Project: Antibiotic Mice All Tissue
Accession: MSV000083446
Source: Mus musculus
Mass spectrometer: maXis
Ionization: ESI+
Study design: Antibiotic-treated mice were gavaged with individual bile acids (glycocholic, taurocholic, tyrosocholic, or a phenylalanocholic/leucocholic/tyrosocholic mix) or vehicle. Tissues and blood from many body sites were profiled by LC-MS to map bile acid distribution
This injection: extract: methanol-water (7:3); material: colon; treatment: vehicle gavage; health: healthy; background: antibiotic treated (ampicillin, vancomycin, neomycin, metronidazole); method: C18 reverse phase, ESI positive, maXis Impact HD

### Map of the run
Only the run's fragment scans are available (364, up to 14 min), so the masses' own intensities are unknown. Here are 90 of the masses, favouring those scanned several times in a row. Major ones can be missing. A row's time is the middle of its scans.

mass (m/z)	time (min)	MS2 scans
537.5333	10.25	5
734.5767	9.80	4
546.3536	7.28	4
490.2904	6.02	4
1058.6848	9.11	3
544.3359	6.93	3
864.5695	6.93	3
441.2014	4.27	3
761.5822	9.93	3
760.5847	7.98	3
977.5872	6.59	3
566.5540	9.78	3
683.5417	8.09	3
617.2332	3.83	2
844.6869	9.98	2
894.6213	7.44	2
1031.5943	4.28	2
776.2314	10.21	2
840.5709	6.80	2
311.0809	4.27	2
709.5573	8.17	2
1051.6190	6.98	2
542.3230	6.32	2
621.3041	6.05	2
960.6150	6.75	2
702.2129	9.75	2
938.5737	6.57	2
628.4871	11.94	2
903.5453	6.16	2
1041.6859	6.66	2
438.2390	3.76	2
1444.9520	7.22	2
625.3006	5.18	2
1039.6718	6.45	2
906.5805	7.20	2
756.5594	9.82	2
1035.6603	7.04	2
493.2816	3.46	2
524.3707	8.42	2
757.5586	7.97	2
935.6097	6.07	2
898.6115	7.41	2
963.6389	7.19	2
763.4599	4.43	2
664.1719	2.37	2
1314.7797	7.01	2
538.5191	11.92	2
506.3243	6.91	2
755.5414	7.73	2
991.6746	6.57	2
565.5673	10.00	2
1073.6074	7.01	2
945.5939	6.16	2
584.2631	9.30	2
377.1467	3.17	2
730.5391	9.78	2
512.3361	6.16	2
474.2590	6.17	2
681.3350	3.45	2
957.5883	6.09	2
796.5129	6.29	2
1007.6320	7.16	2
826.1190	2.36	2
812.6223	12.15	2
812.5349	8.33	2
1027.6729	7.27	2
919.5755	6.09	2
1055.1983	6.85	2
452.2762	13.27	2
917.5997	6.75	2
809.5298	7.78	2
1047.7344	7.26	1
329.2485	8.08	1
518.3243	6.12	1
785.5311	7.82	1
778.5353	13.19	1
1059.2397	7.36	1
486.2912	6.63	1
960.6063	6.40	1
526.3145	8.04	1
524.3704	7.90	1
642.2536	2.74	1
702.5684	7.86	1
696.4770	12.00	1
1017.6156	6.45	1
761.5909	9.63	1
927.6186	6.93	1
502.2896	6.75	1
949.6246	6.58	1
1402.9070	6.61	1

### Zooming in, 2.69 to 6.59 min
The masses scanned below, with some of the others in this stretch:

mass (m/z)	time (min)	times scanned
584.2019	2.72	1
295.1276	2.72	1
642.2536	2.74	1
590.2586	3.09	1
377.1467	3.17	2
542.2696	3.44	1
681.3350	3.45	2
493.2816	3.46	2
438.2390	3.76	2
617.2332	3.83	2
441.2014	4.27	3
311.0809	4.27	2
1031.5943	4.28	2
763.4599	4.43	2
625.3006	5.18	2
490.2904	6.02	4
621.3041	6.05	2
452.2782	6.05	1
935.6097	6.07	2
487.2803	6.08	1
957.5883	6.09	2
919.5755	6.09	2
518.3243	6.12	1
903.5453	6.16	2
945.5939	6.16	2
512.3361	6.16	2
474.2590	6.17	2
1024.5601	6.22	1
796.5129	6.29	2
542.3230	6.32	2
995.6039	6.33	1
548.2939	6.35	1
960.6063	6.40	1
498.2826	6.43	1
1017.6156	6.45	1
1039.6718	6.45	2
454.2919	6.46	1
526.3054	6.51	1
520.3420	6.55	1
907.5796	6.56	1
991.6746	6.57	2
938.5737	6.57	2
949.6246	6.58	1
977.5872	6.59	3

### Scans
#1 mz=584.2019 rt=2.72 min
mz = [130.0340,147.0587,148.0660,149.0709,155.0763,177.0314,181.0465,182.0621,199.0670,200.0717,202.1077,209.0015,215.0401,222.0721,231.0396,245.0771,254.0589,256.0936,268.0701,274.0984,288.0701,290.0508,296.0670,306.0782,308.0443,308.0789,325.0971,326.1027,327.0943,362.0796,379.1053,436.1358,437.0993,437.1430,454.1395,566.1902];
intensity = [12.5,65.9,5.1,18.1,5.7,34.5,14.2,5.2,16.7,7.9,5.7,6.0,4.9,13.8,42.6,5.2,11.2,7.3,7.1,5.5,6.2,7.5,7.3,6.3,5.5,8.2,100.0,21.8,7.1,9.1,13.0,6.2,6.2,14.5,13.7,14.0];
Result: Ion formula probably C21H38N5O10S2+. (p = 0.52).
Peaks:
- 147.0587: C5H11N2OS+
- 149.0709: C8H9N2O+
- 209.0015: C8H5N2O3S+
- 362.0796: C8H20N5O7S2+
- 566.1902: C21H36N5O9S2+ (H2O lost)

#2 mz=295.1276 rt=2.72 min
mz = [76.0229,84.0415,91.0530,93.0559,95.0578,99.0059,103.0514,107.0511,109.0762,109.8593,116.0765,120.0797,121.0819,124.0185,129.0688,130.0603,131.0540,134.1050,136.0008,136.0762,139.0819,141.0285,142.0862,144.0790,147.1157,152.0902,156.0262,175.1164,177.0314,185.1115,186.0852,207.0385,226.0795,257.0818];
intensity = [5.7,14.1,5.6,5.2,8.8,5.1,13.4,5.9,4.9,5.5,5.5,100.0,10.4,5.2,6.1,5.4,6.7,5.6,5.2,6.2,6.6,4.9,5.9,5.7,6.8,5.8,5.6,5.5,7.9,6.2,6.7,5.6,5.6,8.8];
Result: C14H19N2O5+; most likely C14H18N2O5 as [M+H]+. No structure assigned. (p = 0.94).
Peaks:
- 91.0530: C7H7+
- 109.0762: C6H9N2+ (C8H10O5 lost)
- 120.0797: C8H10N+ (C6H9NO5 lost)
- 129.0688: C10H9+ (C4H10N2O5 lost)
- 136.0762: C8H10NO+ (C6H9NO4 lost)
- 141.0285: C5H5N2O3+ (C9H14O2 lost)
- 142.0862: C7H12NO2+ (C7H7NO3 lost)
- 147.1157: C11H15+ (C3H4N2O5 lost)
- 207.0385: C9H7N2O4+ (C5H12O lost)

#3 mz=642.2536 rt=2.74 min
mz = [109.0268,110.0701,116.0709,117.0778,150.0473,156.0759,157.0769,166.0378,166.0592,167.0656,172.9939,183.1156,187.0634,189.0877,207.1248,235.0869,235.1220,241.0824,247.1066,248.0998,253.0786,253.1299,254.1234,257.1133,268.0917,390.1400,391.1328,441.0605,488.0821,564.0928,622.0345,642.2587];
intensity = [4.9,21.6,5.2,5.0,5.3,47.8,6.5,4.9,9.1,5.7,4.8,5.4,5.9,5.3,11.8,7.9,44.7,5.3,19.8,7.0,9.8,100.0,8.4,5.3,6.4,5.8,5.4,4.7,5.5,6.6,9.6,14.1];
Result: C29H36N7O10+; most likely C29H35N7O10 as [M+H]+. No structure assigned. (p = 0.93).
Peaks:
- 110.0701: C5H8N3+
- 116.0709: C5H10NO2+
- 156.0759: C6H10N3O2+
- 167.0656: C4H11N2O5+
- 183.1156: C14H15+
- 207.1248: C10H15N4O+
- 235.0869: C15H11N2O+
- 235.1220: C16H15N2+
- 247.1066: C13H15N2O3+
- 248.0998: C7H14N5O5+
- 253.0786: C6H13N4O7+
- 488.0821: C18H14N7O10+ (C11H22 lost)
- 642.2587: precursor
Structure candidates for C29H35N7O10 [M+H]+, most likely first:
- O=C(O)CC(NC(=O)C(Cc1ccc(O)cc1)NC(=O)C1CCC(=O)N1)C(=O)N1CCCC1C(=O)NC(Cc1cnc[nH]1)C(=O)O (in silico): 22%
- other: 78%

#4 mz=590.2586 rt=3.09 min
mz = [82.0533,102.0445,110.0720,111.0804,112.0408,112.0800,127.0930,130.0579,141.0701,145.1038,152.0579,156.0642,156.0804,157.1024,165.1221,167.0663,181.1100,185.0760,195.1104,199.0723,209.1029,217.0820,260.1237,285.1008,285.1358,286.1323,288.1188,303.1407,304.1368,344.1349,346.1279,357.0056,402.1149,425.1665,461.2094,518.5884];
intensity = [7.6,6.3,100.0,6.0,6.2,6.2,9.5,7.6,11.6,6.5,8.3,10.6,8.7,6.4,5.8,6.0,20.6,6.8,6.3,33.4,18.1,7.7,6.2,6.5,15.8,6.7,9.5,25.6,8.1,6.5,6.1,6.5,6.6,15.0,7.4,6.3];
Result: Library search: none. No confident formula. Low-mass fragments fit 165.1221 C6H17N2O3+, 156.0804 C11H10N+, 141.0701 C11H9+.

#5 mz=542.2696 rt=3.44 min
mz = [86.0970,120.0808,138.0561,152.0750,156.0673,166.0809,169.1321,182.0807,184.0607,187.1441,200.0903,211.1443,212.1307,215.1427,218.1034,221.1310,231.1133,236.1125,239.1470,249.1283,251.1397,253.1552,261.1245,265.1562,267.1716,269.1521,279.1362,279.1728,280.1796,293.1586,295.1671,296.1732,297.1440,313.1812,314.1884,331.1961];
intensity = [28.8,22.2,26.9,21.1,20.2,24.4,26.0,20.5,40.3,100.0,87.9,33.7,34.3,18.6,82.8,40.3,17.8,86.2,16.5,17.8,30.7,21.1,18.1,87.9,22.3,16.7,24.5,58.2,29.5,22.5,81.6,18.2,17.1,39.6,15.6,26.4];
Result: C25H40N3O10+; most likely C25H39N3O10 as [M+H]+. No structure assigned. (p = 0.90). Class: Carboxylic acids and derivatives.
Peaks:
- 86.0970: C5H12N+
- 120.0808: C8H10N+
- 156.0673: C10H8N2+•
- 166.0809: C4H12N3O4+
- 169.1321: C9H17N2O+
- 182.0807: C9H12NO3+
- 187.1441: C9H19N2O2+
- 200.0903: C9H14NO4+
- 211.1443: C11H19N2O2+
- 212.1307: C14H16N2+•
- 215.1427: C15H19O+
- 218.1034: C9H16NO5+
- 221.1310: C17H17+
- 231.1133: C13H15N2O2+
- 236.1125: C9H18NO6+
- 249.1283: C18H17O+
- 251.1397: C13H19N2O3+
- 253.1552: C13H21N2O3+
- 261.1245: C14H17N2O3+
- 265.1562: C14H21N2O3+
- 267.1716: C14H23N2O3+
- 279.1728: C20H23O+
- 280.1796: C18H22N3+
- 293.1586: C13H25O7+
- 297.1440: C14H21N2O5+
- 313.1812: C20H25O3+
- 314.1884: C23H24N+
Structure candidates for C25H39N3O10 [M+H]+, most likely first:
- CC(C)CC(NC(=O)C(NCC(=O)C(O)C(O)C(O)CO)C(C)O)C(=O)NC(Cc1ccccc1)C(=O)O (in silico): 18%
- CCC(C)C(NC(=O)C(NCC(=O)C(O)C(O)C(O)CO)C(C)O)C(=O)NC(Cc1ccccc1)C(=O)O (in silico): 3%
- other: 79%

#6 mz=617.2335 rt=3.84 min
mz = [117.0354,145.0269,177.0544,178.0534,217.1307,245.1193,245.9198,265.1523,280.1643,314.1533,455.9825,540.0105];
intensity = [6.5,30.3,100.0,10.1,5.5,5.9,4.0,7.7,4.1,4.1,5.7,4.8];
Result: Ion formula probably C30H37N2O12+. A better scan would help confirm this. (p = 0.89).
Peaks:
- 177.0544: C10H9O3+
- 314.1533: C22H20NO+

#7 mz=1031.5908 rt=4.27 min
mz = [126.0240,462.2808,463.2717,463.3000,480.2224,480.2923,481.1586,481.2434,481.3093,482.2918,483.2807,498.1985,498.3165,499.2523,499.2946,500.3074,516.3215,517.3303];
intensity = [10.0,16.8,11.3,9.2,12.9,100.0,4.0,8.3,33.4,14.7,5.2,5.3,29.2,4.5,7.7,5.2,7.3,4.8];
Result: Ion formula probably C52H91N2O14S2+. (p = 0.79).
Peaks:
- 126.0240: C5H6N2S+•

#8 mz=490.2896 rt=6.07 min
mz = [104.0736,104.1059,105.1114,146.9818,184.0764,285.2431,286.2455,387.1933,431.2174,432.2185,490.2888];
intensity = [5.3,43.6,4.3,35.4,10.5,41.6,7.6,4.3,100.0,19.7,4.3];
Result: Composition C22H46NNaO7P+; not identified further. (p = 1.00). Class: Glycerophospholipids.
Peaks:
- 104.1059: C5H14NO+
- 146.9818: C2H5NaO4P+
- 285.2431: C17H33O3+
- 431.2174: C19H37NaO7P+ (C3H9N lost)
- 490.2888: precursor

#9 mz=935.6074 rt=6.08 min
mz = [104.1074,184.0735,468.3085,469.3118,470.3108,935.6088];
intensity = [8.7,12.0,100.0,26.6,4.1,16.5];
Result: Composition C44H93N2O14P2+; not identified further. (p = 0.98). Class: Glycerophospholipids.
Peaks:
- 104.1074: C5H14NO+
- 935.6088: precursor

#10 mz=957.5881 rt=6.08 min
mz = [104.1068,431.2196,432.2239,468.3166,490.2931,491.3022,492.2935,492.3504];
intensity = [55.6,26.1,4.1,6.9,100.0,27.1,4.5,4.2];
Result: Composition C44H92N2NaO14P2+; not identified further. (p = 0.95).
Peaks:
- 104.1068: C5H14NO+

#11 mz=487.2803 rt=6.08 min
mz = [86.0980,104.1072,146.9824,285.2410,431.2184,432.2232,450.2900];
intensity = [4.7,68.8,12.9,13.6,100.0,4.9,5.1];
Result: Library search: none. No confident formula. Precursor loses C4H8 to 431.2184. Low-mass fragments fit 104.1072 C5H14NO+.

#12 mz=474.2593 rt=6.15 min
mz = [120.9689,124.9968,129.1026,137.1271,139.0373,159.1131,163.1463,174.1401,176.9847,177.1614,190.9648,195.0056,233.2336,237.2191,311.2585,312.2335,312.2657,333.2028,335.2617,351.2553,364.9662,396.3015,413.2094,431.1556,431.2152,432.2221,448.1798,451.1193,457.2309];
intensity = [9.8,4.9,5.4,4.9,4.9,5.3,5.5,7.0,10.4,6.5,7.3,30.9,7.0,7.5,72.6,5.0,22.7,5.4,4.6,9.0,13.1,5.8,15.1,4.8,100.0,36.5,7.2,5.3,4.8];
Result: C21H42NNaO7P+; most likely C21H42NO7P as [M+Na]+. No structure assigned. (p = 0.94).
Peaks:
- 120.9689: C2H2O4P+
- 139.0373: C5H8NaO3+
- 237.2191: C14H30NaO+
- 311.2585: C19H35O3+ (C2H7NNaO4P lost)
- 431.2152: C19H37NaO7P+ (C2H5N lost)
- 457.2309: C21H39NaO7P+ (NH3 lost)

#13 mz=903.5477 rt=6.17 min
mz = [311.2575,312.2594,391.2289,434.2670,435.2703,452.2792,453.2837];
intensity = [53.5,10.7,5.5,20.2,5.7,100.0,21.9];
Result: Comes out with scan 12, and together they fit one molecule, C21H42NO7P, as [M+Na]+ there and [2M+H]+ here. That would make the ion C42H85N2O14P2+.
Peaks:
- 311.2575: C19H35O3+

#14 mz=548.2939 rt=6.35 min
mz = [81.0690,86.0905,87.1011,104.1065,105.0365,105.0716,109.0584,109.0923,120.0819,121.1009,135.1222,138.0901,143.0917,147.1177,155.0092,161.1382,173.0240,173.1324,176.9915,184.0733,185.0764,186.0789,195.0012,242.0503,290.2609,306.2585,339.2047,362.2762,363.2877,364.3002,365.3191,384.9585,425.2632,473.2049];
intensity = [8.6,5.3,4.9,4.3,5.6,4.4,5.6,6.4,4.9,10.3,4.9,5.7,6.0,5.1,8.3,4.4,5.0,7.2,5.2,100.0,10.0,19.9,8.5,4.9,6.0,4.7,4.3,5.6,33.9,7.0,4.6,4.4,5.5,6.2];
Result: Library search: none. No confident formula. Low-mass fragments fit 173.1324 C13H17+, 147.1177 C11H15+, 143.0917 C5H11N4O+, 121.1009 C9H13+.

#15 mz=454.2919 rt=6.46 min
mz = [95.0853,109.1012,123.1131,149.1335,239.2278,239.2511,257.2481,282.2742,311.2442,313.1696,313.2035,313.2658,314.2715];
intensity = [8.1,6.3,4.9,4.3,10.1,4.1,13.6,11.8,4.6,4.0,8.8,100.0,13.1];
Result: Composition C21H45NO7P+; not identified further. (p = 0.93). Class: Glycerophospholipids.
Peaks:
- 95.0853: C7H11+
- 109.1012: C8H13+
- 149.1335: C11H17+
- 257.2481: C16H33O2+ (C5H12NO5P lost)

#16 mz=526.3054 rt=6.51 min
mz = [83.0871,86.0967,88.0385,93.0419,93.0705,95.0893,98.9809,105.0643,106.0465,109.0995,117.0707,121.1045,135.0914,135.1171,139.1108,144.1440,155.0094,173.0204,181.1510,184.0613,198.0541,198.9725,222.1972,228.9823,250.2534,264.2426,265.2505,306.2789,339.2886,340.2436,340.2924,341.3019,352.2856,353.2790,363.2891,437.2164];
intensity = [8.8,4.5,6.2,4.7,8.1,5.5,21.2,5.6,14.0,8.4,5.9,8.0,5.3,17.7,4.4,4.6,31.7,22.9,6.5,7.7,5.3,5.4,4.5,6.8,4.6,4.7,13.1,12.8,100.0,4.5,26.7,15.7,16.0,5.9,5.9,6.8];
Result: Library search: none. No confident formula. Low-mass fragments fit 135.1171 C10H15+, 135.0914 C8H11N2+, 117.0707 C9H9+, 93.0705 C7H9+, 88.0385 C3H6NO2+.

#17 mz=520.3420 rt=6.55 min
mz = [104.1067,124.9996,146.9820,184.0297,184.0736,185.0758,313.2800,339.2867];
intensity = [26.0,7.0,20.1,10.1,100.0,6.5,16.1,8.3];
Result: Composition C26H51NO7P+; not identified further. (p = 1.00).
Peaks:
- 104.1067: C5H14NO+
- 124.9996: C2H6O4P+
- 339.2867: C21H39O3+ (C5H12NO4P lost)

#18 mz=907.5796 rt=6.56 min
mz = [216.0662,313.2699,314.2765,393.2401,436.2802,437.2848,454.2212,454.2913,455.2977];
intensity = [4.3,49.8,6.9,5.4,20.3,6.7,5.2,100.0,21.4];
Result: Composition C42H89N2O14P2+; not identified further. (p = 1.00). Class: Glycerophospholipids.
Peaks:
- 216.0662: C12H10NO3+
- 436.2802: C21H43NO6P+

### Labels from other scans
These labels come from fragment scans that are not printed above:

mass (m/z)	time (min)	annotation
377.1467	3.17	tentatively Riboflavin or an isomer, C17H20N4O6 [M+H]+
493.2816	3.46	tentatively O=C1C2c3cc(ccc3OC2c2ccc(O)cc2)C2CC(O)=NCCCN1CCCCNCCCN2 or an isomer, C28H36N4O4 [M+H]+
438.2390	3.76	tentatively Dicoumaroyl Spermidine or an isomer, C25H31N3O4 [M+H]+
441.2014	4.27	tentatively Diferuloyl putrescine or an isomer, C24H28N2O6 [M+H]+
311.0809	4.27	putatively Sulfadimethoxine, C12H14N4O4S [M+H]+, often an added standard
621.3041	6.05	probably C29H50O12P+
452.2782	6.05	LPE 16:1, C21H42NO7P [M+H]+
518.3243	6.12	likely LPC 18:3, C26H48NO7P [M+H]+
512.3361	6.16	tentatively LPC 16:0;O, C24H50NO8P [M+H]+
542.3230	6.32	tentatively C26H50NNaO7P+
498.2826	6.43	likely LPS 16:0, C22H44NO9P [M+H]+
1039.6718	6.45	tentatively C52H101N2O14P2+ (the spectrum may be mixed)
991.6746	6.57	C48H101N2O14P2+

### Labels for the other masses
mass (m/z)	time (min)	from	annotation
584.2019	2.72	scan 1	tentatively C21H38N5O10S2+
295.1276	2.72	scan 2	probably C14H18N2O5 [M+H]+
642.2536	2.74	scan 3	probably C29H35N7O10 [M+H]+
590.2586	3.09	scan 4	unknown
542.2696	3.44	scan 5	probably C25H39N3O10 [M+H]+
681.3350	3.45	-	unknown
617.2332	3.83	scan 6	tentatively C30H37N2O12+
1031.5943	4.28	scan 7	tentatively C52H91N2O14S2+
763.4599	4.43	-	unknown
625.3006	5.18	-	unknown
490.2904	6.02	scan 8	C22H46NNaO7P+
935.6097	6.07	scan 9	C44H93N2O14P2+
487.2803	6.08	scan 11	unknown
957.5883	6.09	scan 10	C44H92N2NaO14P2+
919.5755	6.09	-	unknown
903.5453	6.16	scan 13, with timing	probably [2M+H]+ of the molecule that gives 474.2590 (C21H42NO7P)
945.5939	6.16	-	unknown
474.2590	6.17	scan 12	probably C21H42NO7P [M+Na]+
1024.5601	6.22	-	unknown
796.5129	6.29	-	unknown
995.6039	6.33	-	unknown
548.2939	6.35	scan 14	unknown
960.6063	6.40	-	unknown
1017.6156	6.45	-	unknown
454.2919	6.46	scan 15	C21H45NO7P+
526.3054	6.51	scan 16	unknown
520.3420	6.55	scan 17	C26H51NO7P+
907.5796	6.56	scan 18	C42H89N2O14P2+
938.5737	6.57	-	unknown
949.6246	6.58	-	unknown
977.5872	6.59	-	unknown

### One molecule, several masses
- At 6.17 min, 2 masses probably come from one molecule, C21H42NO7P: 474.2590 [M+Na]+ and 903.5453 [2M+H]+.